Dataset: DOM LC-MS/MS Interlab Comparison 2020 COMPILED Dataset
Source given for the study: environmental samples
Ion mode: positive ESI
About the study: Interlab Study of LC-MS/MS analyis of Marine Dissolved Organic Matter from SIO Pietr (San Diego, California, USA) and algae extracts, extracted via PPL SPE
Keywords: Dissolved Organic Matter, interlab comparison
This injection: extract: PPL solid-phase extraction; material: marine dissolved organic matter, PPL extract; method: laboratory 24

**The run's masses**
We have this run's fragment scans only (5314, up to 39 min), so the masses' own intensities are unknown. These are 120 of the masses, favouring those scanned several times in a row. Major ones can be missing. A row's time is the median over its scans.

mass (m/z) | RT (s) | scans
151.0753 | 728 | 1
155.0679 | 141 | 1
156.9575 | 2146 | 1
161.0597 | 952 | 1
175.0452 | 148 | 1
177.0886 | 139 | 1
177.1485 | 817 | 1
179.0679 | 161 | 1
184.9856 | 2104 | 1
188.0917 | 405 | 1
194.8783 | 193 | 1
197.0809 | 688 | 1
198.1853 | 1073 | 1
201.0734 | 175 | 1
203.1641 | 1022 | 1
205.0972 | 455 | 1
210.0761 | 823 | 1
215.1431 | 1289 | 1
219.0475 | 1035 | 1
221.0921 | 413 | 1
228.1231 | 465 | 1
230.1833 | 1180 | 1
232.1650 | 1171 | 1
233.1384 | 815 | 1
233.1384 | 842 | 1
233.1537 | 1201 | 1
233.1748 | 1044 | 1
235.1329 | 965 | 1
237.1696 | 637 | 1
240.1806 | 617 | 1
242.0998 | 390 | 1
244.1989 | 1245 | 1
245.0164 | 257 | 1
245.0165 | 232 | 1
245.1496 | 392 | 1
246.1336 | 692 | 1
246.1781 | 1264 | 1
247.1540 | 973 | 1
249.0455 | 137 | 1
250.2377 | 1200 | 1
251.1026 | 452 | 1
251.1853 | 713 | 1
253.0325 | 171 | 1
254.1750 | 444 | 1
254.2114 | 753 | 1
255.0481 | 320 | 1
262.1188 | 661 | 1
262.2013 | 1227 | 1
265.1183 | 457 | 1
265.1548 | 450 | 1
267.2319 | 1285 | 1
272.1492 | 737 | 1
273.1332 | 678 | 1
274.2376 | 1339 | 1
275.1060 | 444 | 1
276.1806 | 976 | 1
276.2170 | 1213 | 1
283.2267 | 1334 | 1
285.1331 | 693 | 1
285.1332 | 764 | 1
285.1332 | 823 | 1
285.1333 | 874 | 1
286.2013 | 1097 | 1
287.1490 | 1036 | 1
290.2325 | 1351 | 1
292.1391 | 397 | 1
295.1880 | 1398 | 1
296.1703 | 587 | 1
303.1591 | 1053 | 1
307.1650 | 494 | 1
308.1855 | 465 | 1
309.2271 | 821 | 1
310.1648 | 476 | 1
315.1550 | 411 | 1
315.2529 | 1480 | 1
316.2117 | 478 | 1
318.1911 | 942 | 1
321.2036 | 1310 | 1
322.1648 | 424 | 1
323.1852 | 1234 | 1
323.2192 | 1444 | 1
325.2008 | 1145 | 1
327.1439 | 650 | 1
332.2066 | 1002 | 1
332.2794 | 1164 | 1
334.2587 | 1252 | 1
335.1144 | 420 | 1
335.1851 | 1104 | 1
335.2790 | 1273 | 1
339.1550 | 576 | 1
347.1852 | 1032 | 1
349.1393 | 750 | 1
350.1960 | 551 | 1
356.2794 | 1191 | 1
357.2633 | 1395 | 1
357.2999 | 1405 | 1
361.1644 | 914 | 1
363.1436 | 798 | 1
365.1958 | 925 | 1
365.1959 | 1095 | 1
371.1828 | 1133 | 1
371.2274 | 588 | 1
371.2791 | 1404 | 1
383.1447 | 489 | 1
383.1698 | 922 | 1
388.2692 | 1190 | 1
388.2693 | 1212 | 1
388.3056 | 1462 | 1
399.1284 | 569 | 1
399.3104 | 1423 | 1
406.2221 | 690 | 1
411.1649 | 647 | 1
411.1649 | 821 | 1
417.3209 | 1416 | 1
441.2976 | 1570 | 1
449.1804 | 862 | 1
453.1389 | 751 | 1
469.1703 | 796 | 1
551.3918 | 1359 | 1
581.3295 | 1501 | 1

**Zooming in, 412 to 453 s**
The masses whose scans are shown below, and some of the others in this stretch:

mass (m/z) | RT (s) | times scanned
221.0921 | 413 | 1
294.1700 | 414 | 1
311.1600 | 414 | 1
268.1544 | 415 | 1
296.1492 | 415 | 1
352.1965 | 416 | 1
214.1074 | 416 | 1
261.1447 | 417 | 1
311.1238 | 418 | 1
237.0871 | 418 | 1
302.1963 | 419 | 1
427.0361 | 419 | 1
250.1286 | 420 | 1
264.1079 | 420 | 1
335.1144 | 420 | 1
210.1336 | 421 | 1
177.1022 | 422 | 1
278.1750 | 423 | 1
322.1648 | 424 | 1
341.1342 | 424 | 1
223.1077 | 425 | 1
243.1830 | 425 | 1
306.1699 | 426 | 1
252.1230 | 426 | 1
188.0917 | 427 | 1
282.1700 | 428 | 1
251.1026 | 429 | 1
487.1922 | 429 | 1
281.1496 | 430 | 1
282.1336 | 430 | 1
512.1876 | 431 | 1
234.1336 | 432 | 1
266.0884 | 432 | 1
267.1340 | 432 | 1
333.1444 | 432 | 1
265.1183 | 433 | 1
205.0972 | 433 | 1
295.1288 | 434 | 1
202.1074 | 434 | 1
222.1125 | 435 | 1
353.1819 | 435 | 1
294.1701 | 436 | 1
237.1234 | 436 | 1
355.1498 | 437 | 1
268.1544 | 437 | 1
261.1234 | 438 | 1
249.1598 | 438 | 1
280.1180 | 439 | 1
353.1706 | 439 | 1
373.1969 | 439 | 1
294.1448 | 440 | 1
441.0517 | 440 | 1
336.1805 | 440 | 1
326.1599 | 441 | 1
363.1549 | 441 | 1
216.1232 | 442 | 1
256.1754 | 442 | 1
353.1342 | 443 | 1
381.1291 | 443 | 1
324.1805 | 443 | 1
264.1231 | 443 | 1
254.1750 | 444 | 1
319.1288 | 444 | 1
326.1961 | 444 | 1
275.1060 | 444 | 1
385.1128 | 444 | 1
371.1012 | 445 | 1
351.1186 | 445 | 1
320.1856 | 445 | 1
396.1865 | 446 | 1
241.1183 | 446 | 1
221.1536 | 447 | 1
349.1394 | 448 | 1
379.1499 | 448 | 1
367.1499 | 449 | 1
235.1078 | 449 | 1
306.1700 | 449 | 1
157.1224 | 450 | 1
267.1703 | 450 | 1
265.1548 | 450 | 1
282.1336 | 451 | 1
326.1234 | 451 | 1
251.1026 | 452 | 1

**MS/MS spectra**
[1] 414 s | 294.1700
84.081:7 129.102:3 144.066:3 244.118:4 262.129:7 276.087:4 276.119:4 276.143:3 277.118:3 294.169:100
Best ion formula, uncertain: C16H24NO4+.
Assigned peaks:
m/z 84.081 C5H10N+
m/z 144.066 C6H10NO3+
m/z 294.169 C16H24NO4+ precursor

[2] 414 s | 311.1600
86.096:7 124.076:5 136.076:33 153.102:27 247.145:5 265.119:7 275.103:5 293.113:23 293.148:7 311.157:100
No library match. No formula scored well. Precursor loses C2H6O to 265.119, CH2O2 + H2O to 247.145. Low-mass fragments fit 153.102 C8H13N2O+, 136.076 C8H10NO+, 124.076 C7H10NO+, 86.096 C5H12N+. Commonly read as 136.076 (tyrosine immonium), 86.096 (leucine or isoleucine immonium), though other structures fit.

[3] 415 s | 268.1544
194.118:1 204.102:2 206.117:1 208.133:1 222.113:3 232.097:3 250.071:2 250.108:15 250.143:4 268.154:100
The ion is C14H22NO4+.

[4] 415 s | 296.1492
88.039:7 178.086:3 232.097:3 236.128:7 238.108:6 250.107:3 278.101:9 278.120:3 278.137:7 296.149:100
Ion C15H22NO5+, likely [M+H]+ of C15H21NO5; structure open.
Assigned peaks:
m/z 88.039 C3H6NO2+
m/z 178.086 C10H12NO2+
m/z 232.097 C13H14NO3+
m/z 236.128 C13H18NO3+ (loss of C2H4O2)
m/z 238.108 C12H16NO4+ (loss of C3H6O)
m/z 250.107 C13H16NO4+ (loss of C2H6O)
m/z 296.149 C15H22NO5+ precursor

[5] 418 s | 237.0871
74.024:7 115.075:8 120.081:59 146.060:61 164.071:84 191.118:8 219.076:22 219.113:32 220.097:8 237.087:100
Ion C11H13N2O4+, likely [M+H]+ of C11H12N2O4; structure open.
Assigned peaks:
m/z 74.024 C2H4NO2+
m/z 120.081 C8H10N+
m/z 146.060 C9H8NO+ (loss of C2H5NO3)
m/z 164.071 C9H10NO2+ (loss of C2H3NO2)
m/z 219.076 C11H11N2O3+ (loss of H2O)
m/z 237.087 C11H13N2O4+ precursor

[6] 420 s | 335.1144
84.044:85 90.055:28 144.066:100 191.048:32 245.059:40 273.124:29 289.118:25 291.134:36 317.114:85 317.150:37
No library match. No formula scored well. Low-mass fragments fit 144.066 C6H10NO3+, 90.055 C3H8NO2+, 84.044 C4H6NO+. Commonly read as 84.044 (glutamate or glutamine fragment), though other structures fit.

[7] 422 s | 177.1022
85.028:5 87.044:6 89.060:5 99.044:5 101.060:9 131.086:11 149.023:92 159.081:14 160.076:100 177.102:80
Ion C10H13N2O+, likely [M+H]+ of C10H12N2O; structure open.

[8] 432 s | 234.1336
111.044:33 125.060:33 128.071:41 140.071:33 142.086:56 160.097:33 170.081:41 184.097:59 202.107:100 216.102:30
[M+H]+ of C10H19NO5; a weak lead is N-(4-hydroxy-2,5-dimethoxy-6-methyloxan-3-yl)acetamide, COC1OC(C)C(OC)C(O)C1NC(C)=O or something close to it. Likely class: Organooxygen compounds.
Assigned peaks:
m/z 111.044 C6H7O2+
m/z 125.060 C7H9O2+
m/z 128.071 C6H10NO2+
m/z 140.071 C7H10NO2+
m/z 142.086 C7H12NO2+ (loss of C3H8O3)
m/z 160.097 C7H14NO3+ (loss of C3H6O2)
m/z 170.081 C8H12NO3+
m/z 184.097 C9H14NO3+
m/z 202.107 C9H16NO4+ (loss of CH4O)

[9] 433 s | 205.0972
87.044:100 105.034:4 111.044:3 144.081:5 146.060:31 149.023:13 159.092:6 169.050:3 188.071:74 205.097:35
The ion is C11H13N2O2+. Likely class: Indoles and derivatives.
Assigned peaks:
m/z 87.044 C4H7O2+
m/z 105.034 C7H5O+
m/z 144.081 C10H10N+ (loss of CH3NO2)
m/z 146.060 C9H8NO+ (loss of C2H5NO)
m/z 159.092 C10H11N2+ (loss of CH2O2)
m/z 188.071 C11H10NO2+ (loss of NH3)
m/z 205.097 C11H13N2O2+ precursor

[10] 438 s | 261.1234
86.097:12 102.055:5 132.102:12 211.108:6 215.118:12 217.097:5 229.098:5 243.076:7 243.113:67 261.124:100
The ion is C14H17N2O3+.
Assigned peaks:
m/z 86.097 C5H12N+
m/z 102.055 C4H8NO2+
m/z 211.108 C10H15N2O3+ (loss of C4H2)
m/z 215.118 C13H15N2O+ (loss of CH2O2)
m/z 217.097 C12H13N2O2+ (loss of C2H4O)
m/z 229.098 C13H13N2O2+ (loss of CH4O)
m/z 243.113 C14H15N2O2+ (loss of H2O)
m/z 261.124 C14H17N2O3+ precursor

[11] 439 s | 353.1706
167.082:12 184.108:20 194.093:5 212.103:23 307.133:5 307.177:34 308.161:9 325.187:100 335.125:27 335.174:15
Best ion formula, uncertain: C17H25N2O6+. The call may need more than this one scan.

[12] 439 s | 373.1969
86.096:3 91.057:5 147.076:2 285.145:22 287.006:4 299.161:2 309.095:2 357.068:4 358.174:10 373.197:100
Best ion formula, uncertain: C17H29N2O7+. Another ion of the same compound would help confirm this.
Assigned peaks:
m/z 86.096 C5H12N+
m/z 147.076 C5H11N2O3+
m/z 285.145 C13H21N2O5+ (loss of C4H8O2)
m/z 299.161 C14H23N2O5+ (loss of C3H6O2)
m/z 358.174 C16H26N2O7+•
m/z 373.197 C17H29N2O7+ precursor

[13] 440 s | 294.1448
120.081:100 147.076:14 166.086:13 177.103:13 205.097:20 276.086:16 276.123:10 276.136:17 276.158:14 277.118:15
Ion C14H20N3O4+, likely [M+H]+ of C14H19N3O4; structure open.
Assigned peaks:
m/z 120.081 C8H10N+
m/z 147.076 C5H11N2O3+
m/z 166.086 C9H12NO2+
m/z 177.103 C10H13N2O+
m/z 205.097 C11H13N2O2+ (loss of C3H7NO2)
m/z 277.118 C14H17N2O4+ (loss of NH3)

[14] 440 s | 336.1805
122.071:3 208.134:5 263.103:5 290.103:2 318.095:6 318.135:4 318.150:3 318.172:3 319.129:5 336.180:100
Likely metal adduct ion.

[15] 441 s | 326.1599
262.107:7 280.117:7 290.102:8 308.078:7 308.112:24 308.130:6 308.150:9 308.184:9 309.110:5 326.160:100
Best ion formula, uncertain: C16H24NO6+.

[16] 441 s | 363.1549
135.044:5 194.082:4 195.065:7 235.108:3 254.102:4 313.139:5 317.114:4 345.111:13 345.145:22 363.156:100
Best ion formula, uncertain: C18H23N2O6+.
Assigned peaks:
m/z 135.044 C8H7O2+
m/z 194.082 C10H12NO3+
m/z 195.065 C10H11O4+
m/z 235.108 C12H15N2O3+
m/z 254.102 C12H16NO5+
m/z 313.139 C14H21N2O6+ (loss of C4H2)
m/z 317.114 C16H17N2O5+ (loss of C2H6O)
m/z 345.145 C18H21N2O5+ (loss of H2O)
m/z 363.156 C18H23N2O6+ precursor

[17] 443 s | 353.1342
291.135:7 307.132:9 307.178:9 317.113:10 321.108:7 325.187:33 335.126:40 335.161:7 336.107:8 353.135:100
Best ion formula, uncertain: C16H21N2O7+.

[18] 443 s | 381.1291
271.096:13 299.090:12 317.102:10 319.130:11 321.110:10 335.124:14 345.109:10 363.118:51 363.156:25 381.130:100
Best ion formula, uncertain: C17H21N2O8+.
Assigned peaks:
m/z 271.096 C16H15O4+
m/z 319.130 C16H19N2O5+ (loss of CH2O3)
m/z 335.124 C16H19N2O6+ (loss of CH2O2)
m/z 345.109 C17H17N2O6+ (loss of 2 H2O)
m/z 363.118 C17H19N2O7+ (loss of H2O)
m/z 381.130 C17H21N2O8+ precursor

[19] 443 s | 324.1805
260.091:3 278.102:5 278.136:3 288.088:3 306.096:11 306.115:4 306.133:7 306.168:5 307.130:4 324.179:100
Best ion formula, uncertain: C17H26NO5+. Another ion of the same compound would help confirm this.

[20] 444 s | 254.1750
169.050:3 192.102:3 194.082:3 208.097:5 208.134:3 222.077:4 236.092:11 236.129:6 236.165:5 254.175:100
Best ion formula, uncertain: C14H24NO3+. The call may need more than this one scan.

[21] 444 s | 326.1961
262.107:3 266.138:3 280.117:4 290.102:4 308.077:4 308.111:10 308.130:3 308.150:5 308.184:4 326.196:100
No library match. No formula scored well.

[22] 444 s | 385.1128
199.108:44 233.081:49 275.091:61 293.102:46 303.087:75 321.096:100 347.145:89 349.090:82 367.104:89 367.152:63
Reads as calcium adduct ion (CaC15H25N2O5S+).

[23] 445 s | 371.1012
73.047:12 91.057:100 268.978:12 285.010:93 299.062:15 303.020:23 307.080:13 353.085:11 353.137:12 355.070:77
Likely siloxane background ion.

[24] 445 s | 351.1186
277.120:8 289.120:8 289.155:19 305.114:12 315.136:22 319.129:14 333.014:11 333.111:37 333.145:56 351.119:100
Best ion formula, uncertain: C16H19N2O7+. Another ion of the same compound would help confirm this.

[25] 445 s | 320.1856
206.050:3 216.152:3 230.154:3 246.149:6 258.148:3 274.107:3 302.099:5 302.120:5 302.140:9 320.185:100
Best ion formula, uncertain: C18H26NO4+. The call may need more than this one scan.

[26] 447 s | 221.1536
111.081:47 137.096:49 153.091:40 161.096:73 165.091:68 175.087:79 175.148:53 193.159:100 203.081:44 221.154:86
Ion C14H21O2+, likely [M+H]+ of C14H20O2; structure open.
Assigned peaks:
m/z 111.081 C7H11O+
m/z 137.096 C9H13O+ (loss of C5H8O)
m/z 153.091 C9H13O2+ (loss of C5H8)
m/z 161.096 C11H13O+ (loss of C3H8O)
m/z 165.091 C10H13O2+ (loss of C4H8)
m/z 175.148 C13H19+ (loss of CH2O2)
m/z 193.159 C13H21O+ (loss of CO)
m/z 221.154 C14H21O2+ precursor
Structure candidates for C14H20O2 [M+H]+, most likely first:
2,6-Di-tert-butyl-1,4-benzoquinone, CC(C)(C)C1=CC(=O)C=C(C(C)(C)C)C1=O (9%)
3,5-Di-tert-butyl-o-benzoquinone, CC(C)(C)C1=CC(=O)C(=O)C(C(C)(C)C)=C1 (4%)
CC(C)(C)C1=CC(=O)C(C(C)(C)C)=CC1=O (4%)
something else (83%)

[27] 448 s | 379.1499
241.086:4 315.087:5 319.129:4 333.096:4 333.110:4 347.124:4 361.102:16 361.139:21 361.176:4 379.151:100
Best ion formula, uncertain: C18H23N2O7+. The call may need more than this one scan.
Assigned peaks:
m/z 241.086 C15H13O3+
m/z 315.087 C17H15O6+
m/z 319.129 C16H19N2O5+ (loss of C2H4O2)
m/z 347.124 C17H19N2O6+ (loss of CH4O)
m/z 361.139 C18H21N2O6+ (loss of H2O)
m/z 379.151 C18H23N2O7+ precursor

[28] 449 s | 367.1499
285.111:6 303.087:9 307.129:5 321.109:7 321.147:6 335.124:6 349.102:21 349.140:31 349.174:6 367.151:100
Ion C17H23N2O7+, likely [M+H]+ of C17H22N2O7; structure open. This scan alone may not settle the call.
Assigned peaks:
m/z 303.087 C16H15O6+
m/z 307.129 C15H19N2O5+ (loss of C2H4O2)
m/z 321.109 C15H17N2O6+ (loss of C2H6O)
m/z 335.124 C16H19N2O6+ (loss of CH4O)
m/z 349.140 C17H21N2O6+ (loss of H2O)
m/z 367.151 C17H23N2O7+ precursor

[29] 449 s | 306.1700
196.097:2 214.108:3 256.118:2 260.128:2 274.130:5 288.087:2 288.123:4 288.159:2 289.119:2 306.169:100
Best ion formula, uncertain: C17H24NO4+.
Assigned peaks:
m/z 196.097 C10H14NO3+
m/z 214.108 C10H16NO4+ (loss of C7H8)
m/z 260.128 C15H18NO3+ (loss of C2H6O)
m/z 288.159 C17H22NO3+ (loss of H2O)
m/z 306.169 C17H24NO4+ precursor
Structure candidates for C17H23NO4 [M+H]+, most likely first:
Lunacridine, COc1c(CC(O)C(C)C)c(=O)n(C)c2c(OC)cccc12 (37%)
something else (63%)

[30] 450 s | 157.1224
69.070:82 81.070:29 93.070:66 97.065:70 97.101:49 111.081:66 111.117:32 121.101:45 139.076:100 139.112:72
Ion C9H17O2+, likely [M+H]+ of C9H16O2; structure open.
Assigned peaks:
m/z 69.070 C5H9+ (loss of C4H8O2)
m/z 81.070 C6H9+ (loss of C3H8O2)
m/z 93.070 C7H9+
m/z 97.065 C6H9O+ (loss of C3H8O)
m/z 97.101 C7H13+ (loss of C2H4O2)
m/z 111.081 C7H11O+ (loss of C2H6O)
m/z 111.117 C8H15+ (loss of CH2O2)
m/z 121.101 C9H13+ (loss of 2 H2O)
m/z 139.112 C9H15O+ (loss of H2O)

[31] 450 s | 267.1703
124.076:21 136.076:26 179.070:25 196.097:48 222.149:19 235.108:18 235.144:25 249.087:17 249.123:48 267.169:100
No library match. No formula scored well. Precursor loses CH4O to 235.144, CH3NO to 222.149. Low-mass fragments fit 136.076 C8H10NO+, 124.076 C7H10NO+. Commonly read as 136.076 (tyrosine immonium), though other structures fit.

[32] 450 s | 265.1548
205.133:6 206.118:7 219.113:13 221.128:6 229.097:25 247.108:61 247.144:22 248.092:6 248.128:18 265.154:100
The ion is C14H21N2O3+. This scan alone may not settle the call.

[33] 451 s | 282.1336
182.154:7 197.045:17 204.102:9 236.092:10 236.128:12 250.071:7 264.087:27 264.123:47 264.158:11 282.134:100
Ion C14H20NO5+, likely [M+H]+ of C14H19NO5; structure open.
Assigned peaks:
m/z 182.154 C11H20NO+ (loss of C3O4)
m/z 197.045 C9H9O5+ (loss of C5H11N)
m/z 204.102 C12H14NO2+ (loss of C2H6O3)
m/z 236.092 C12H14NO4+ (loss of C2H6O)
m/z 236.128 C13H18NO3+ (loss of CH2O2)
m/z 264.123 C14H18NO4+ (loss of H2O)
m/z 282.134 C14H20NO5+ precursor

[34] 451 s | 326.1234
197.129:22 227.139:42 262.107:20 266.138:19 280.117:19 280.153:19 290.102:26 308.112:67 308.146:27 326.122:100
[M+H]+ of C15H19NO7; a weak lead is O=C(O)CCCC(NC(Cc1ccc(O)cc1)C(=O)O)C(=O)O or something close to it.
Assigned peaks:
m/z 262.107 C14H16NO4+ (loss of CH2O2 + H2O)
m/z 290.102 C15H16NO5+ (loss of 2 H2O)
m/z 308.112 C15H18NO6+ (loss of H2O)
m/z 326.122 C15H20NO7+ precursor
Structure candidates for C15H19NO7 [M+H]+, most likely first:
O=C(O)CCCC(NC(Cc1ccc(O)cc1)C(=O)O)C(=O)O (44%)
something else (56%)

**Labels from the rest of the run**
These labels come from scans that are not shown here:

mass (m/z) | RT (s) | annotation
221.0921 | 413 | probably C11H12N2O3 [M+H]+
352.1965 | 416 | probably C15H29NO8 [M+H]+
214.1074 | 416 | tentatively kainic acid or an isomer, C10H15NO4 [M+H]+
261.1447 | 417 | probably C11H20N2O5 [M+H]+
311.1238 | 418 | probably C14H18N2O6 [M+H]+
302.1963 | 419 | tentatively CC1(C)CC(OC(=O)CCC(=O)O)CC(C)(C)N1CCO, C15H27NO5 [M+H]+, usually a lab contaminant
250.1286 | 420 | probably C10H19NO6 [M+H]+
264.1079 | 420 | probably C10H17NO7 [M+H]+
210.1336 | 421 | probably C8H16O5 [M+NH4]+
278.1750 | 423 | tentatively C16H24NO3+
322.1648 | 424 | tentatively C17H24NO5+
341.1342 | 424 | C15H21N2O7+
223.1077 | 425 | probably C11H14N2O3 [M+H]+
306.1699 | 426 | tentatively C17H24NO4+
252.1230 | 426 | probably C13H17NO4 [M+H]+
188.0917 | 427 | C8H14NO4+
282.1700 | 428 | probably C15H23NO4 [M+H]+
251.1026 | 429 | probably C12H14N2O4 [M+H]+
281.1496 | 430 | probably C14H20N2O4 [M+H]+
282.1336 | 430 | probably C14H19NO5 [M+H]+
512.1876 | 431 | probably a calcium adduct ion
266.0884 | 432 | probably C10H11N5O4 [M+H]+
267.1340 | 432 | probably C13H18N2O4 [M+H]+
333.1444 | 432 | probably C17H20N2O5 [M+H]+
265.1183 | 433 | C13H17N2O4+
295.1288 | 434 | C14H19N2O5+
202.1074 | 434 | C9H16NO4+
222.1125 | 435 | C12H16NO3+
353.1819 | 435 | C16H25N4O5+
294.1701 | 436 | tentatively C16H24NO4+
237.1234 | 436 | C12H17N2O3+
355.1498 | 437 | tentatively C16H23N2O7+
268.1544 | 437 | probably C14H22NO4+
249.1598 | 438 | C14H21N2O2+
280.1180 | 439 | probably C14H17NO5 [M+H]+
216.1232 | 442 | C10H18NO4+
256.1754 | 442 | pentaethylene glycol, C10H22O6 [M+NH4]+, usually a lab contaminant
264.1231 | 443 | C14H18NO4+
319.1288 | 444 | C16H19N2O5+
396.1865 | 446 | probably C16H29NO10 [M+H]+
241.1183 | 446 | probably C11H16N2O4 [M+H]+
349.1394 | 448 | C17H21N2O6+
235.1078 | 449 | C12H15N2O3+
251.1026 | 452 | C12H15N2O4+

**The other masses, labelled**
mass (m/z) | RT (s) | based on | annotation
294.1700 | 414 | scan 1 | tentatively C16H24NO4+
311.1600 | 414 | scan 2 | unknown
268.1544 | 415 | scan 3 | probably C14H22NO4+
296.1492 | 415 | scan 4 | probably C15H21NO5 [M+H]+
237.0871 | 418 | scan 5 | probably C11H12N2O4 [M+H]+
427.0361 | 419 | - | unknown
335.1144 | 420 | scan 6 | unknown
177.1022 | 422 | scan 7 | probably C10H12N2O [M+H]+
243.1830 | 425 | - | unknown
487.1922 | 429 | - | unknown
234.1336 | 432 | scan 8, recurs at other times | tentatively N-(4-hydroxy-2,5-dimethoxy-6-methyloxan-3-yl)acetamide or an isomer, C10H19NO5 [M+H]+ (perhaps background, or a peak's tail)
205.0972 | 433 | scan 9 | C11H13N2O2+
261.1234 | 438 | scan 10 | C14H17N2O3+
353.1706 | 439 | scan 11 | tentatively C17H25N2O6+
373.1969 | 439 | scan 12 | tentatively C17H29N2O7+
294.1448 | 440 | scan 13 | probably C14H19N3O4 [M+H]+
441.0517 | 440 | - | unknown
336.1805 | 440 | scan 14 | probably a metal adduct ion
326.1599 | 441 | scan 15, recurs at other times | tentatively C16H24NO6+ (perhaps background, or a peak's tail)
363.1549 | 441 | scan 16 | tentatively C18H23N2O6+
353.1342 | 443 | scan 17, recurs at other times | tentatively C16H21N2O7+ (perhaps background, or a peak's tail)
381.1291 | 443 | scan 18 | tentatively C17H21N2O8+
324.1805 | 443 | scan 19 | tentatively C17H26NO5+
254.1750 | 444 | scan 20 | tentatively C14H24NO3+
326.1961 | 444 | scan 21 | unknown
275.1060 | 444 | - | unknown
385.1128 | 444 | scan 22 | probably a calcium adduct ion
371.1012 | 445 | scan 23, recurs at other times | probably a siloxane background ion (perhaps background, or a peak's tail)
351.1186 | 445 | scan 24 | tentatively C16H19N2O7+
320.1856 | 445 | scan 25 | tentatively C18H26NO4+
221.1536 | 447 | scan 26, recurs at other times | probably C14H20O2 [M+H]+ (perhaps background, or a peak's tail)
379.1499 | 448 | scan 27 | tentatively C18H23N2O7+
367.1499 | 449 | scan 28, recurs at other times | probably C17H22N2O7 [M+H]+ (perhaps background, or a peak's tail)
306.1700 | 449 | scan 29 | tentatively C17H24NO4+
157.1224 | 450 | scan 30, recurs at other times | probably C9H16O2 [M+H]+ (perhaps background, or a peak's tail)
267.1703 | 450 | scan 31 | unknown
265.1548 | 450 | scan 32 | probably C14H21N2O3+
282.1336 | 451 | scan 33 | probably C14H19NO5 [M+H]+
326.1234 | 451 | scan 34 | tentatively O=C(O)CCCC(NC(Cc1ccc(O)cc1)C(=O)O)C(=O)O or an isomer, C15H19NO7 [M+H]+